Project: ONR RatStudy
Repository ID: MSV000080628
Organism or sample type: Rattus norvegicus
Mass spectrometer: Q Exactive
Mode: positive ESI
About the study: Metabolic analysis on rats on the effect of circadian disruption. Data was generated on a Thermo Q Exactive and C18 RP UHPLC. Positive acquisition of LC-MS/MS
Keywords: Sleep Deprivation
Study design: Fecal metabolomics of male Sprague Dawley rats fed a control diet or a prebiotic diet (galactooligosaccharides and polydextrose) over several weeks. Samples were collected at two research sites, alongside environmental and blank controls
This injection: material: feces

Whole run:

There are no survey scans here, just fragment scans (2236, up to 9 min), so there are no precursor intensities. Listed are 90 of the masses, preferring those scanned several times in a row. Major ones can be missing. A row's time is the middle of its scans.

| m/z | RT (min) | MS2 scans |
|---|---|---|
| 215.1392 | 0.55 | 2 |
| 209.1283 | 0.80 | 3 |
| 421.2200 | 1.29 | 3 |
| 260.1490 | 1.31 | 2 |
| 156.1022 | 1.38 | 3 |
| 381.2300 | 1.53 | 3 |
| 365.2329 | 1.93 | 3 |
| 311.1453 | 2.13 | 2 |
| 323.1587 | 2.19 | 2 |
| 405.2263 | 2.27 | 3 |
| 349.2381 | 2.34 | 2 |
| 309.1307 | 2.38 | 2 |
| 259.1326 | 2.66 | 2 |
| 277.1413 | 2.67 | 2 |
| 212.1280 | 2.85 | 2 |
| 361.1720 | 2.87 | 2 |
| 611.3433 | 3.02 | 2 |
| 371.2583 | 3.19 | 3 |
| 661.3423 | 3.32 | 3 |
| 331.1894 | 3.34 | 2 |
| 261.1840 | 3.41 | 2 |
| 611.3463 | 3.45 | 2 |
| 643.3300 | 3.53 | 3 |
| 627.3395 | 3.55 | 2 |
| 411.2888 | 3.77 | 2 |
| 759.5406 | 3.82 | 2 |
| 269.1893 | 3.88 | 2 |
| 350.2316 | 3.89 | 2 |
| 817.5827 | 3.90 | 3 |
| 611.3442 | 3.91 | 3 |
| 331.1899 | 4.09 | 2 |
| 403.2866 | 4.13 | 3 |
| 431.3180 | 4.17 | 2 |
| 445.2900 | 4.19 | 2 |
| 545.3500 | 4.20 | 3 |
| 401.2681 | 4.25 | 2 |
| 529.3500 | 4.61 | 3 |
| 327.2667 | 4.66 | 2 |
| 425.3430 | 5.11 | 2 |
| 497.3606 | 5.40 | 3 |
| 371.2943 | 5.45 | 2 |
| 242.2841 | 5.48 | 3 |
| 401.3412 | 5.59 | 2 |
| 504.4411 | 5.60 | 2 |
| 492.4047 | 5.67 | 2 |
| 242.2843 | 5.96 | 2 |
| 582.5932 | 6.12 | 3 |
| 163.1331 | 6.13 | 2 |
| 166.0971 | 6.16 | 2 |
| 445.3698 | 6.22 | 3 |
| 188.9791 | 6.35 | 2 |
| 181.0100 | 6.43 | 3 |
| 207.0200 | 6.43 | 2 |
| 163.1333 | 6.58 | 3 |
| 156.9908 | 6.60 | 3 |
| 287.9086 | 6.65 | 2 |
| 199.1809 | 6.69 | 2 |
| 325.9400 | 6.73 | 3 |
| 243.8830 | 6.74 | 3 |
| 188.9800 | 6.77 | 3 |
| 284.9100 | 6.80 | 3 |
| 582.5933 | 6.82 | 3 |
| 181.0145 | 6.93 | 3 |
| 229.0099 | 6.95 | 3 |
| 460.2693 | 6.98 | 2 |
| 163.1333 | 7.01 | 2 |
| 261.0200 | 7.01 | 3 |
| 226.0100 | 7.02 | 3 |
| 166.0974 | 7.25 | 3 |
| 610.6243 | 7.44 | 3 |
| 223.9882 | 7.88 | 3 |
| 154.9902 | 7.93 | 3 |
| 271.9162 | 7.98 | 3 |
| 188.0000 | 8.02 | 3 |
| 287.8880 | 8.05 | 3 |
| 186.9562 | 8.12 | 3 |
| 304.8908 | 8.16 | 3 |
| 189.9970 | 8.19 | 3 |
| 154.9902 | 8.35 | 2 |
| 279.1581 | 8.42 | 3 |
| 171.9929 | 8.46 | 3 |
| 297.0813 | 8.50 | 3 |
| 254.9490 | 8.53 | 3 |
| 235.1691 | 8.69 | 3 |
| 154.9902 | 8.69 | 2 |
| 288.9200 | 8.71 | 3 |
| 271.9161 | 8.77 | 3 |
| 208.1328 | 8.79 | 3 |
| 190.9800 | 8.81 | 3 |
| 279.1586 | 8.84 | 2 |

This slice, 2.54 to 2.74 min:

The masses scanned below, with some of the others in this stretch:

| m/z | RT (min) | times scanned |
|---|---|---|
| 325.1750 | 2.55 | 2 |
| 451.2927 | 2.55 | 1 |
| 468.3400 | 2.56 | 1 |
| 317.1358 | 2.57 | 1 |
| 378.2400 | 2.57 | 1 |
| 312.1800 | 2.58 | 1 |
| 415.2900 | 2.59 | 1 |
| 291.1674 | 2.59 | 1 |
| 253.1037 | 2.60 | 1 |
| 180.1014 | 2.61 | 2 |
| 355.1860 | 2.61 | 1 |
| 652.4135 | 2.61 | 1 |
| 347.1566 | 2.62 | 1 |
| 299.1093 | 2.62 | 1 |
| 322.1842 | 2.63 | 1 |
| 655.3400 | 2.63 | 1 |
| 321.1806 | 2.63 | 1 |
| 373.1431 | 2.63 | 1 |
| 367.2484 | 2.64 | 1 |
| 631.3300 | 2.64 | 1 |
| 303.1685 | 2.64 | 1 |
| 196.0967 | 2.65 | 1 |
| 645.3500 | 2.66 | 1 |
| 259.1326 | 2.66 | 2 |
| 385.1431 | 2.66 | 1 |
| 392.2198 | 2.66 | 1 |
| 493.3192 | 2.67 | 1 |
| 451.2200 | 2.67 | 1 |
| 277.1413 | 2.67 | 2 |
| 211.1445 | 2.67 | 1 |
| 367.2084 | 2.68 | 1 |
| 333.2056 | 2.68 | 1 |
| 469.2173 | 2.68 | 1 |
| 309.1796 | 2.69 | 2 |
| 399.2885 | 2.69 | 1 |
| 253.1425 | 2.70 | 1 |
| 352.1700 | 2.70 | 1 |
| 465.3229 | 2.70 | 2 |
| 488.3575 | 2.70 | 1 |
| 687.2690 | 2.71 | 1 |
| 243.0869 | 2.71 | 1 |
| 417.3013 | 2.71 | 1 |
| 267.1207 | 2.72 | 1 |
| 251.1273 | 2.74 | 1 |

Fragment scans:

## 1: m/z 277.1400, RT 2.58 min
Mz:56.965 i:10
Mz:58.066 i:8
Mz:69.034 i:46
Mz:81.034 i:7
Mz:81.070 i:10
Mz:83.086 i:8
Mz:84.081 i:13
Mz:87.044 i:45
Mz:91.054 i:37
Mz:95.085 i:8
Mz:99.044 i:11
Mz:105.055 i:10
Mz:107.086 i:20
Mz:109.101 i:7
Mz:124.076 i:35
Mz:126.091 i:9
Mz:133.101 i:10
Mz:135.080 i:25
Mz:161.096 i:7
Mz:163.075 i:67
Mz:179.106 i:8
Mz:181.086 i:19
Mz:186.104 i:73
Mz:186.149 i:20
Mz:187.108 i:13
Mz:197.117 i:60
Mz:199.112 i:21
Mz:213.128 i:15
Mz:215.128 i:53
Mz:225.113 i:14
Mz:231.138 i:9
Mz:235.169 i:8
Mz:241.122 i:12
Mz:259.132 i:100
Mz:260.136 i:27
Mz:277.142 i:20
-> Fragments with one fitting formula: 133.101 C10H13+, 109.101 C8H13+, 107.086 C8H11+, 105.055 C4H9O3+, 99.044 C5H7O2+, 95.085 C7H11+, 91.054 C7H7+, 87.044 C4H7O2+, 84.081 C5H10N+, 83.086 C6H11+, 81.070 C6H9+, 81.034 C5H5O+, 69.034 C4H5O+, 58.066 C3H8N+. No confident formula. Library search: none.

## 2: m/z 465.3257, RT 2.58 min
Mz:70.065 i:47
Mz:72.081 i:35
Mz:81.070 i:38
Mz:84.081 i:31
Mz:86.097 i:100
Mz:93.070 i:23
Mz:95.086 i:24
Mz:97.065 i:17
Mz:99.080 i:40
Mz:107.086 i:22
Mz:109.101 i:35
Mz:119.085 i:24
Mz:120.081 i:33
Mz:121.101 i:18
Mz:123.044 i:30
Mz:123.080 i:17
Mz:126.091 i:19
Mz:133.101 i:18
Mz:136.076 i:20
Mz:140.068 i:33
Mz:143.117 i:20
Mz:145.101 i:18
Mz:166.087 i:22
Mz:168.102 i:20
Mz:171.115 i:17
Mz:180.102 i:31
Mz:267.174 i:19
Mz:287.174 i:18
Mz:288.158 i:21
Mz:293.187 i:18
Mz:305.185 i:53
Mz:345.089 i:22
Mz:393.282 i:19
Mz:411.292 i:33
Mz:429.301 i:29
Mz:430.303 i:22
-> Fragments with one fitting formula: 145.101 C11H13+, 136.076 C8H10NO+, 133.101 C10H13+, 120.081 C8H10N+, 119.085 C9H11+, 109.101 C8H13+, 107.086 C8H11+, 95.086 C7H11+, 93.070 C7H9+, 86.097 C5H12N+, 84.081 C5H10N+, 81.070 C6H9+, 72.081 C4H10N+, 70.065 C4H8N+. No confident formula. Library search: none.

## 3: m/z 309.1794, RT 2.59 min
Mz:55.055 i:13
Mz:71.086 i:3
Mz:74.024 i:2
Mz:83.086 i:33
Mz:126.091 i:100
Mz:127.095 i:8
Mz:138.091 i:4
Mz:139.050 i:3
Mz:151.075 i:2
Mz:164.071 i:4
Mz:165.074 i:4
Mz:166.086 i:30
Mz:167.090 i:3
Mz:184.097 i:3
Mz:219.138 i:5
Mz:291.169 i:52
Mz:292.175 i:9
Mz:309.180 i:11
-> Best ion formula, uncertain: C14H26N2NaO4+. The call may need more than this one scan. Confidence 0.55.
Fragment ions: m/z 55.055 C4H7+ | m/z 83.086 C6H11+ | m/z 126.091 C7H12NO+ | m/z 166.086 C9H12NO2+ | m/z 219.138 C14H19O2+ | m/z 291.169 C14H24N2NaO3+ | m/z 309.180 C14H26N2NaO4+ precursor

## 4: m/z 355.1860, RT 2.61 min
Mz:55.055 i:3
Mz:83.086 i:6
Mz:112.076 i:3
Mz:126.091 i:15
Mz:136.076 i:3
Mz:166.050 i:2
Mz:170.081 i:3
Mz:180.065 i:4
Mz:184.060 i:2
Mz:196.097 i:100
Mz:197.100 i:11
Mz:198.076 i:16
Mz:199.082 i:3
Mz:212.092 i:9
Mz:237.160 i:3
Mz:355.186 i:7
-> Fragments with one fitting formula: 83.086 C6H11+. Candidate ion formulas, none certain: C17H27N2O6+, score 0.38. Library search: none.

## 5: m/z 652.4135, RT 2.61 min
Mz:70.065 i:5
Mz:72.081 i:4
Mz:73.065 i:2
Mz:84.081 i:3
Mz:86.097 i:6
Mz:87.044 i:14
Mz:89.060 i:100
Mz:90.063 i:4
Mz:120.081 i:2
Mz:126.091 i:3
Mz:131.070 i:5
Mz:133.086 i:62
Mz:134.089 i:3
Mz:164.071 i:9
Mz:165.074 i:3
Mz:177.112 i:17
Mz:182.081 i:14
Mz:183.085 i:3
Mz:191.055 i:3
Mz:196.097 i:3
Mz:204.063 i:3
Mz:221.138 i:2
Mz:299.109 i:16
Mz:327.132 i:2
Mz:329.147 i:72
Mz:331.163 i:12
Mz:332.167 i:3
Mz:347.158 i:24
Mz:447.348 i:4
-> Composition C28H62NO15+; not identified further. Confidence 0.97.
Fragment ions: m/z 87.044 C4H7O2+ | m/z 89.060 C4H9O2+ | m/z 131.070 C6H11O3+ | m/z 133.086 C6H13O3+ | m/z 164.071 C9H10NO2+ | m/z 177.112 C8H17O4+ | m/z 182.081 C9H12NO3+ | m/z 329.147 C15H23NO7+• | m/z 331.163 C15H25NO7+• | m/z 347.158 C15H25NO8+•

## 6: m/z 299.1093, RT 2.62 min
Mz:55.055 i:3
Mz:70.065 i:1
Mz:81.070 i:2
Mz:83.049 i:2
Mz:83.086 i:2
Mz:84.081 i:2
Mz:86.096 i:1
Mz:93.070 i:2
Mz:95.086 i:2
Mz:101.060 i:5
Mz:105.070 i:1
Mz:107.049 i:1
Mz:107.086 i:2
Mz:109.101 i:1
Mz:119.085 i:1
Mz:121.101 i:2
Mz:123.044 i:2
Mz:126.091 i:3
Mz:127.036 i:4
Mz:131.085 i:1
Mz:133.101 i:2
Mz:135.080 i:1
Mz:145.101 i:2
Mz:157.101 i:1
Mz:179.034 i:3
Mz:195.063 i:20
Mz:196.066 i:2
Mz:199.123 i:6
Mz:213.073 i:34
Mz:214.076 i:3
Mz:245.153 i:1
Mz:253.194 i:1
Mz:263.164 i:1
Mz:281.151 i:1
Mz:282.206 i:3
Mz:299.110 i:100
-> [M+Na]+ of C12H20O7; best candidate, uncertain: 3R-[3R-(3R-Hydroxybutyryloxy)-butyryloxy)buteric acid, CC(O)CC(=O)OC(C)CC(=O)OC(C)CC(=O)O. Confidence 0.56.
Possible structures for C12H20O7 [M+Na]+ (probability): 0.56 3R-[3R-(3R-Hydroxybutyryloxy)-butyryloxy)buteric acid, CC(O)CC(=O)OC(C)CC(=O)OC(C)CC(=O)O | 0.03 2-[3-(4-hydroxybutanoyloxy)butanoyloxy]butanoic acid, CCC(OC(=O)CC(C)OC(=O)CCCO)C(=O)O | 0.41 something else
Fragment ions: m/z 55.055 C4H7+ | m/z 81.070 C6H9+ | m/z 83.049 C5H7O+ | m/z 83.086 C6H11+ | m/z 93.070 C7H9+ | m/z 95.086 C7H11+ | m/z 101.060 C5H9O2+ | m/z 105.070 C8H9+ | m/z 107.049 C7H7O+ | m/z 107.086 C8H11+ | m/z 109.101 C8H13+ | m/z 119.085 C9H11+ | m/z 123.044 C7H7O2+ | m/z 127.036 C4H8NaO3+ | m/z 131.085 C10H11+ | m/z 133.101 C10H13+ | m/z 145.101 C11H13+ | m/z 157.101 C12H13+ | m/z 179.034 C9H7O4+ | m/z 195.063 C8H12NaO4+ | m/z 213.073 C8H14NaO5+ | m/z 299.110 C12H20NaO7+ precursor

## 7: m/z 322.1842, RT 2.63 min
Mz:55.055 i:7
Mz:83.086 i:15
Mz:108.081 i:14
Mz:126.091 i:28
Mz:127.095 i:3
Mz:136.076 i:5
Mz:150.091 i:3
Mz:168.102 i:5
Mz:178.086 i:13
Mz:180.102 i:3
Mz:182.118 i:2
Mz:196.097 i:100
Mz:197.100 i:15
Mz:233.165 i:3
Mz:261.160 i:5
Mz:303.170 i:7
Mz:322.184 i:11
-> Best ion formula, uncertain: C17H25N2O4+. The selected precursor is its M+1 isotope peak. Confidence 0.77.

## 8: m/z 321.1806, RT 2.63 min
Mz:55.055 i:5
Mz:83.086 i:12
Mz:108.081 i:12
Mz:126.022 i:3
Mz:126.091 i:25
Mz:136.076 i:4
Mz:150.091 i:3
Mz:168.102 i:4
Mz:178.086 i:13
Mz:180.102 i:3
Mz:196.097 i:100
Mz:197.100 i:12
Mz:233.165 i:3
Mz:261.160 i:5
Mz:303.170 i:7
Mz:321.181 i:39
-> Best ion formula, uncertain: C17H25N2O4+. Confidence 0.81.
Fragment ions: m/z 55.055 C4H7+ | m/z 83.086 C6H11+ | m/z 108.081 C7H10N+ | m/z 126.091 C7H12NO+ | m/z 136.076 C8H10NO+ | m/z 168.102 C9H14NO2+ | m/z 178.086 C10H12NO2+ | m/z 196.097 C10H14NO3+ | m/z 261.160 C15H21N2O2+ | m/z 303.170 C17H23N2O3+ | m/z 321.181 C17H25N2O4+ precursor

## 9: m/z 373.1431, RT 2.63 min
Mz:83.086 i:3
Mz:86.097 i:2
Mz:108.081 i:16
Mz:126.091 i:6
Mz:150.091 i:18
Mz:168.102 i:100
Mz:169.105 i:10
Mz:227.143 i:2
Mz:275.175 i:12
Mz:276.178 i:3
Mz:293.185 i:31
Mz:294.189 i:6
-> Mass differences fit SO3 to 293.185. Fragments with one fitting formula: 108.081 C7H10N+. Candidate ion formulas, none certain: C16H25N2O6S+, score 0.25. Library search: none.

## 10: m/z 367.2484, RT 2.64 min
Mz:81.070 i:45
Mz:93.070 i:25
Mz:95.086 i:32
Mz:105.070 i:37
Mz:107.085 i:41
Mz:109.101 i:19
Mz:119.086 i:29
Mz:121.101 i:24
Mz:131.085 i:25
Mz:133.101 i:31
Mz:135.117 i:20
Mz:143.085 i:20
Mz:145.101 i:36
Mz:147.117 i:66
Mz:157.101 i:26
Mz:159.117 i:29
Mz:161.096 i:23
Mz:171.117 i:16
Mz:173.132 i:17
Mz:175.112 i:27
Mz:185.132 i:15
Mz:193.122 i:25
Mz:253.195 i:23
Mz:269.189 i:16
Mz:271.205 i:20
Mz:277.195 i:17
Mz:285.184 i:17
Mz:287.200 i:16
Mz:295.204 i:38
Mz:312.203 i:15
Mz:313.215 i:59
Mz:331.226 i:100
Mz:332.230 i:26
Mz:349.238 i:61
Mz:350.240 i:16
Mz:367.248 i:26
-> Ion C21H35O5+, likely [M+H]+ of C21H34O5; structure open. Confidence 0.97.
Possible structures for C21H34O5 [M+H]+ (probability): 0.36 Cortolone, CC12CCC(O)CC1CCC1C2C(=O)CC2(C)C1CCC2(O)C(O)CO | 0.03 CC12CC(=O)C3C(CCC4C(O)C(O)CCC43C)C1CCC2C(O)CO (in silico) | 0.61 something else
Fragment ions: m/z 81.070 C6H9+ | m/z 93.070 C7H9+ | m/z 95.086 C7H11+ | m/z 105.070 C8H9+ | m/z 107.085 C8H11+ | m/z 109.101 C8H13+ | m/z 119.086 C9H11+ | m/z 131.085 C10H11+ | m/z 133.101 C10H13+ | m/z 135.117 C10H15+ | m/z 143.085 C11H11+ | m/z 145.101 C11H13+ | m/z 147.117 C11H15+ | m/z 157.101 C12H13+ | m/z 159.117 C12H15+ | m/z 161.096 C11H13O+ | m/z 171.117 C13H15+ | m/z 173.132 C13H17+ | m/z 175.112 C12H15O+ | m/z 185.132 C14H17+ | m/z 193.122 C12H17O2+ | m/z 253.195 C19H25+ | m/z 269.189 C19H25O+ | m/z 271.205 C19H27O+ | m/z 277.195 C21H25+ | m/z 285.184 C19H25O2+ | m/z 287.200 C19H27O2+ | m/z 295.204 C21H27O+ | m/z 313.215 C21H29O2+ | m/z 331.226 C21H31O3+ | m/z 349.238 C21H33O4+ | m/z 367.248 C21H35O5+ precursor

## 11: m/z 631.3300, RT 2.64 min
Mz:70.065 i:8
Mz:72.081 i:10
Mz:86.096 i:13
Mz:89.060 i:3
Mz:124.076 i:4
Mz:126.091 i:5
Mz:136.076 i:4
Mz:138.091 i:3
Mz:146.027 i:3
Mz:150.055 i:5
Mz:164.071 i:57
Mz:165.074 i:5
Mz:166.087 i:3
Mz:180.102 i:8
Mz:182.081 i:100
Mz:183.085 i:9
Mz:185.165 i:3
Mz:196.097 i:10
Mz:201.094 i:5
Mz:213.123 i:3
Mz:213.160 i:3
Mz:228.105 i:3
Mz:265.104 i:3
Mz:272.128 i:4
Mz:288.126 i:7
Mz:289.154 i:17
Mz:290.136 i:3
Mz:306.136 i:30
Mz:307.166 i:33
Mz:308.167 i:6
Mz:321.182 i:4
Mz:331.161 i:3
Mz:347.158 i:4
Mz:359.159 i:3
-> Fragments with one fitting formula: 86.096 C5H12N+, 72.081 C4H10N+, 70.065 C4H8N+. No confident formula. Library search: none.

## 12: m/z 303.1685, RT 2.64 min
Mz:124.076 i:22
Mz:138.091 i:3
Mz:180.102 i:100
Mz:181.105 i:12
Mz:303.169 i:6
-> Best ion formula, uncertain: C17H23N2O3+. Confidence 0.53.
Fragment ions: m/z 124.076 C7H10NO+ | m/z 180.102 C10H14NO2+ | m/z 303.169 C17H23N2O3+ precursor

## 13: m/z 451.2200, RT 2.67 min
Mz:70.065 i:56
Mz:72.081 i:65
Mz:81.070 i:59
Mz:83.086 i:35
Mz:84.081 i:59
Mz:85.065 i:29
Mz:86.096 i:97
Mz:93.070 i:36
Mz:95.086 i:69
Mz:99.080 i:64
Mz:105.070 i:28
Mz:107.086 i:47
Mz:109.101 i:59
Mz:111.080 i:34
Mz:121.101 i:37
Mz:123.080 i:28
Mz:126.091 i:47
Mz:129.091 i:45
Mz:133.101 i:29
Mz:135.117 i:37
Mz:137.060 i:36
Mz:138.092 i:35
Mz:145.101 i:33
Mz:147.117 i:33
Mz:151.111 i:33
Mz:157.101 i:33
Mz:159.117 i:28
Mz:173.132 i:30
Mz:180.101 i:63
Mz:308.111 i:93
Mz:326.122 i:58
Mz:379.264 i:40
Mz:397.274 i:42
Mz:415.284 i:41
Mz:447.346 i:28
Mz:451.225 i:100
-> Fragments with one fitting formula: 173.132 C13H17+, 159.117 C12H15+, 157.101 C12H13+, 147.117 C11H15+, 145.101 C11H13+, 138.092 C8H12NO+, 135.117 C10H15+, 133.101 C10H13+, 109.101 C8H13+, 107.086 C8H11+, 105.070 C8H9+, 95.086 C7H11+, 93.070 C7H9+, 86.096 C5H12N+, 85.065 C5H9O+, 84.081 C5H10N+, 83.086 C6H11+, 81.070 C6H9+, 72.081 C4H10N+, 70.065 C4H8N+. No confident formula. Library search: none.

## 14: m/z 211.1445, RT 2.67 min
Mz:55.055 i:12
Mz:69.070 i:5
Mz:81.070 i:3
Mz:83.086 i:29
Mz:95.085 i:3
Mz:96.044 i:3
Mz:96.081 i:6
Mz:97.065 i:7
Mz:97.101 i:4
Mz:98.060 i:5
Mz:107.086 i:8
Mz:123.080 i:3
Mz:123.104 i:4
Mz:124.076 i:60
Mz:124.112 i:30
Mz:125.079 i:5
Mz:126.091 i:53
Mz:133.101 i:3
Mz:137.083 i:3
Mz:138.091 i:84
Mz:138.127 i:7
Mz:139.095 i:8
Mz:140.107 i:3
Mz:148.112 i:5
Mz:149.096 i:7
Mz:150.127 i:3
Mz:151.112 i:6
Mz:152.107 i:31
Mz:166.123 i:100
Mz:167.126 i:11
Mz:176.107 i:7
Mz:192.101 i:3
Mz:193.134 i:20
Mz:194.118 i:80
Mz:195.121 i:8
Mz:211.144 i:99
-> Composition C11H19N2O2+; not identified further. Confidence 0.98.
Fragment ions: m/z 55.055 C4H7+ | m/z 69.070 C5H9+ | m/z 83.086 C6H11+ | m/z 96.081 C6H10N+ | m/z 97.065 C6H9O+ | m/z 98.060 C5H8NO+ | m/z 107.086 C8H11+ | m/z 124.076 C7H10NO+ | m/z 124.112 C8H14N+ | m/z 126.091 C7H12NO+ | m/z 138.091 C8H12NO+ | m/z 138.127 C9H16N+ | m/z 148.112 C10H14N+ | m/z 149.096 C10H13O+ | m/z 151.112 C10H15O+ | m/z 152.107 C9H14NO+ | m/z 166.123 C10H16NO+ | m/z 176.107 C11H14NO+ | m/z 193.134 C11H17N2O+ | m/z 194.118 C11H16NO2+ | m/z 211.144 C11H19N2O2+ precursor

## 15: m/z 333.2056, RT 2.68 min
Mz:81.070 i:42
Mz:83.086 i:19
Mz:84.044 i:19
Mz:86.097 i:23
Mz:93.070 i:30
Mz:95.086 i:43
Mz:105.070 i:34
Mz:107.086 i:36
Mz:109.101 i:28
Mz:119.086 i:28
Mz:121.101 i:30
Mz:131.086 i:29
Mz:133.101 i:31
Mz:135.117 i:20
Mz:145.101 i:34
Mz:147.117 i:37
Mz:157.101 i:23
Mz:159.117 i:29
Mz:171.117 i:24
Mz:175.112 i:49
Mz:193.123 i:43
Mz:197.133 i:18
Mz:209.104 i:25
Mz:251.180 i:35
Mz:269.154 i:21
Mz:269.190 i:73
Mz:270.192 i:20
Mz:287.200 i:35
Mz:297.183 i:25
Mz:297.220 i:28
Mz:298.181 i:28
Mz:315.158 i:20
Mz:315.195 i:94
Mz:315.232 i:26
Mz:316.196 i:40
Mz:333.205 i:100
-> Precursor ion composition C20H29O4+; no structure assigned.
Fragment ions: m/z 81.070 C6H9+ | m/z 83.086 C6H11+ | m/z 93.070 C7H9+ | m/z 95.086 C7H11+ | m/z 105.070 C8H9+ | m/z 107.086 C8H11+ | m/z 109.101 C8H13+ | m/z 119.086 C9H11+ | m/z 131.086 C10H11+ | m/z 133.101 C10H13+ | m/z 135.117 C10H15+ | m/z 145.101 C11H13+ | m/z 147.117 C11H15+ | m/z 157.101 C12H13+ | m/z 159.117 C12H15+ | m/z 171.117 C13H15+ | m/z 175.112 C12H15O+ | m/z 193.123 C12H17O2+ | m/z 197.133 C15H17+ | m/z 251.180 C19H23+ | m/z 269.154 C18H21O2+ | m/z 269.190 C19H25O+ | m/z 287.200 C19H27O2+ | m/z 297.183 C20H25O2+ | m/z 315.195 C20H27O3+ | m/z 333.205 C20H29O4+ precursor

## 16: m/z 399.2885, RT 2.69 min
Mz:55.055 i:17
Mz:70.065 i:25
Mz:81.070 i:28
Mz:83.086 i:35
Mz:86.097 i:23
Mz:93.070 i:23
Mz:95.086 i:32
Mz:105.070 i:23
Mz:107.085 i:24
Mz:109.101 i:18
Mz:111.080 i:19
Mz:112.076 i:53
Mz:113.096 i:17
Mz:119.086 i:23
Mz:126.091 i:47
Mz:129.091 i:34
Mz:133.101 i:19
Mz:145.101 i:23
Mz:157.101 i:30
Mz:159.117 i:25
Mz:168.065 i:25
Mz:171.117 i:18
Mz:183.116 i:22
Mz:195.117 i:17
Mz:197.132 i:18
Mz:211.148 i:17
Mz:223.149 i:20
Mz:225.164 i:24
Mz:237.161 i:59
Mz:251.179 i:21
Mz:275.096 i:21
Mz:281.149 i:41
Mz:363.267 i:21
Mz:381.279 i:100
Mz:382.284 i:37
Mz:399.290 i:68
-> Mass differences fit H2O to 381.279, 2 H2O to 363.267. Fragments with one fitting formula: 171.117 C13H15+, 159.117 C12H15+, 157.101 C12H13+, 145.101 C11H13+, 133.101 C10H13+, 119.086 C9H11+, 109.101 C8H13+, 107.085 C8H11+, 105.070 C8H9+, 95.086 C7H11+, 93.070 C7H9+, 86.097 C5H12N+, 83.086 C6H11+, 81.070 C6H9+, 70.065 C4H8N+, 55.055 C4H7+. No confident formula. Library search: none.

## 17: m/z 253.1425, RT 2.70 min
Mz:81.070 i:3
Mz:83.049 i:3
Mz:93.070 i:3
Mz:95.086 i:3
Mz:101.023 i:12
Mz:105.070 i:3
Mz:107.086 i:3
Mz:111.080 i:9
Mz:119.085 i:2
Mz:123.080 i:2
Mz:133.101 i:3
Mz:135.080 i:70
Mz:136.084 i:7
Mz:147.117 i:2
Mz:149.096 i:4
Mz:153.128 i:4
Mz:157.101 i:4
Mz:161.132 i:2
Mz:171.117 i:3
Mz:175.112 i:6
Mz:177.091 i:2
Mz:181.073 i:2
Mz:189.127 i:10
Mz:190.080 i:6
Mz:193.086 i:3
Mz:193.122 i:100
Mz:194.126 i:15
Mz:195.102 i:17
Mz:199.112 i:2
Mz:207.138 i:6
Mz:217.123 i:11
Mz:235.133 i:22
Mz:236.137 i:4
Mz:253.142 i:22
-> Ion C14H21O4+, likely [M+H]+ of C14H20O4; structure open. Confidence 0.89.
Fragment ions: m/z 101.023 C4H5O3+ | m/z 111.080 C7H11O+ | m/z 135.080 C9H11O+ | m/z 175.112 C12H15O+ | m/z 189.127 C13H17O+ | m/z 193.122 C12H17O2+ | m/z 195.102 C11H15O3+ | m/z 207.138 C13H19O2+ | m/z 217.123 C14H17O2+ | m/z 235.133 C14H19O3+ | m/z 253.142 C14H21O4+ precursor

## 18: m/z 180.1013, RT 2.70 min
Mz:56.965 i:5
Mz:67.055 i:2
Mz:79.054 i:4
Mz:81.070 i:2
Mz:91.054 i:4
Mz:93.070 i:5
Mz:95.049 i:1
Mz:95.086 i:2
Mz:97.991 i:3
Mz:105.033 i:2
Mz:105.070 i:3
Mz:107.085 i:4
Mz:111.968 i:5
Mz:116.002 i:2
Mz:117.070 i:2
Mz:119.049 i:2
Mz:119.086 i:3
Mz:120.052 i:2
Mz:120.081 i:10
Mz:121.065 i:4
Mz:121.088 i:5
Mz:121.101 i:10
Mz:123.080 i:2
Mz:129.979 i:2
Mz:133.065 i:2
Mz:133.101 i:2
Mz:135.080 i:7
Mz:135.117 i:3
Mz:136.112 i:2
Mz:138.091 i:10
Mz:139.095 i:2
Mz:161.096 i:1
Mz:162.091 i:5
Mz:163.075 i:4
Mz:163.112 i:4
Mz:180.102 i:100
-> Composition C10H14NO2+; not identified further. Confidence 0.98.
Fragment ions: m/z 67.055 C5H7+ | m/z 79.054 C6H7+ | m/z 81.070 C6H9+ | m/z 91.054 C7H7+ | m/z 93.070 C7H9+ | m/z 95.049 C6H7O+ | m/z 95.086 C7H11+ | m/z 105.033 C7H5O+ | m/z 105.070 C8H9+ | m/z 107.085 C8H11+ | m/z 117.070 C9H9+ | m/z 119.049 C8H7O+ | m/z 119.086 C9H11+ | m/z 120.081 C8H10N+ | m/z 121.065 C8H9O+ | m/z 123.080 C8H11O+ | m/z 133.065 C9H9O+ | m/z 135.080 C9H11O+ | m/z 136.112 C9H14N+ | m/z 138.091 C8H12NO+ | m/z 162.091 C10H12NO+ | m/z 163.075 C10H11O2+ | m/z 180.102 C10H14NO2+ precursor

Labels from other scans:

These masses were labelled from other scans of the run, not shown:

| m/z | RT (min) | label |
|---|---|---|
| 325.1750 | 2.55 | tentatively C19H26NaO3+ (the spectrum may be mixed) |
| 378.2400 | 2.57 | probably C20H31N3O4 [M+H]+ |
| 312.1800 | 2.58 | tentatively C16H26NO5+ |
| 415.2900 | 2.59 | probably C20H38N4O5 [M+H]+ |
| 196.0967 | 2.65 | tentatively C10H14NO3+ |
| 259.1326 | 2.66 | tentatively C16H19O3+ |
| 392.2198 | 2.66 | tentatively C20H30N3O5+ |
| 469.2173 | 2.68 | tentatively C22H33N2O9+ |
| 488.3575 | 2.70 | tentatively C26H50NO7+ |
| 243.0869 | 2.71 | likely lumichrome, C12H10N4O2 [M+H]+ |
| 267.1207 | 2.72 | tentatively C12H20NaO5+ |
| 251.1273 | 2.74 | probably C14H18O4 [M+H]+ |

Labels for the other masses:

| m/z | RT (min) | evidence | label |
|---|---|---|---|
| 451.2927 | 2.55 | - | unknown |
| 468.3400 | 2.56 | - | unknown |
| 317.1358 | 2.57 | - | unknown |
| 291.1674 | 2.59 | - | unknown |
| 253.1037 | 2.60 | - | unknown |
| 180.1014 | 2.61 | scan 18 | C10H14NO2+ |
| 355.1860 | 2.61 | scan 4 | unknown |
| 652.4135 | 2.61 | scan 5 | C28H62NO15+ |
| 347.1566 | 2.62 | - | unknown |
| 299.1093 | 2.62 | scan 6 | tentatively 3R-[3R-(3R-Hydroxybutyryloxy)-butyryloxy)buteric acid, C12H20O7 [M+Na]+ |
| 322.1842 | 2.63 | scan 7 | perhaps an isotope peak of C17H25N2O4+ |
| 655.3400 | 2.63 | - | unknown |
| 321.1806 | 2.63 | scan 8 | tentatively C17H25N2O4+ |
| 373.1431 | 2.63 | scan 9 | unknown |
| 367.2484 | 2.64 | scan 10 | probably C21H34O5 [M+H]+ |
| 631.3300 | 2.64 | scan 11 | unknown |
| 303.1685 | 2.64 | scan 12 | tentatively C17H23N2O3+ |
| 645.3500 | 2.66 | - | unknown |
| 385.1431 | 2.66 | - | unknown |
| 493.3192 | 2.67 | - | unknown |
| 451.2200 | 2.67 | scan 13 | unknown |
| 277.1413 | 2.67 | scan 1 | unknown |
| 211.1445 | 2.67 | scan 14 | C11H19N2O2+ |
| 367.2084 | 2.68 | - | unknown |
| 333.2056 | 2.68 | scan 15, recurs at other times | C20H29O4+ (perhaps background, or a peak's tail) |
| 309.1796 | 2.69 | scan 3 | tentatively C14H26N2NaO4+ |
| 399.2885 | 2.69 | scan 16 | unknown |
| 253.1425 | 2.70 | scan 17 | probably C14H20O4 [M+H]+ |
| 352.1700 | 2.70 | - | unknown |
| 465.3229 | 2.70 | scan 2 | unknown |
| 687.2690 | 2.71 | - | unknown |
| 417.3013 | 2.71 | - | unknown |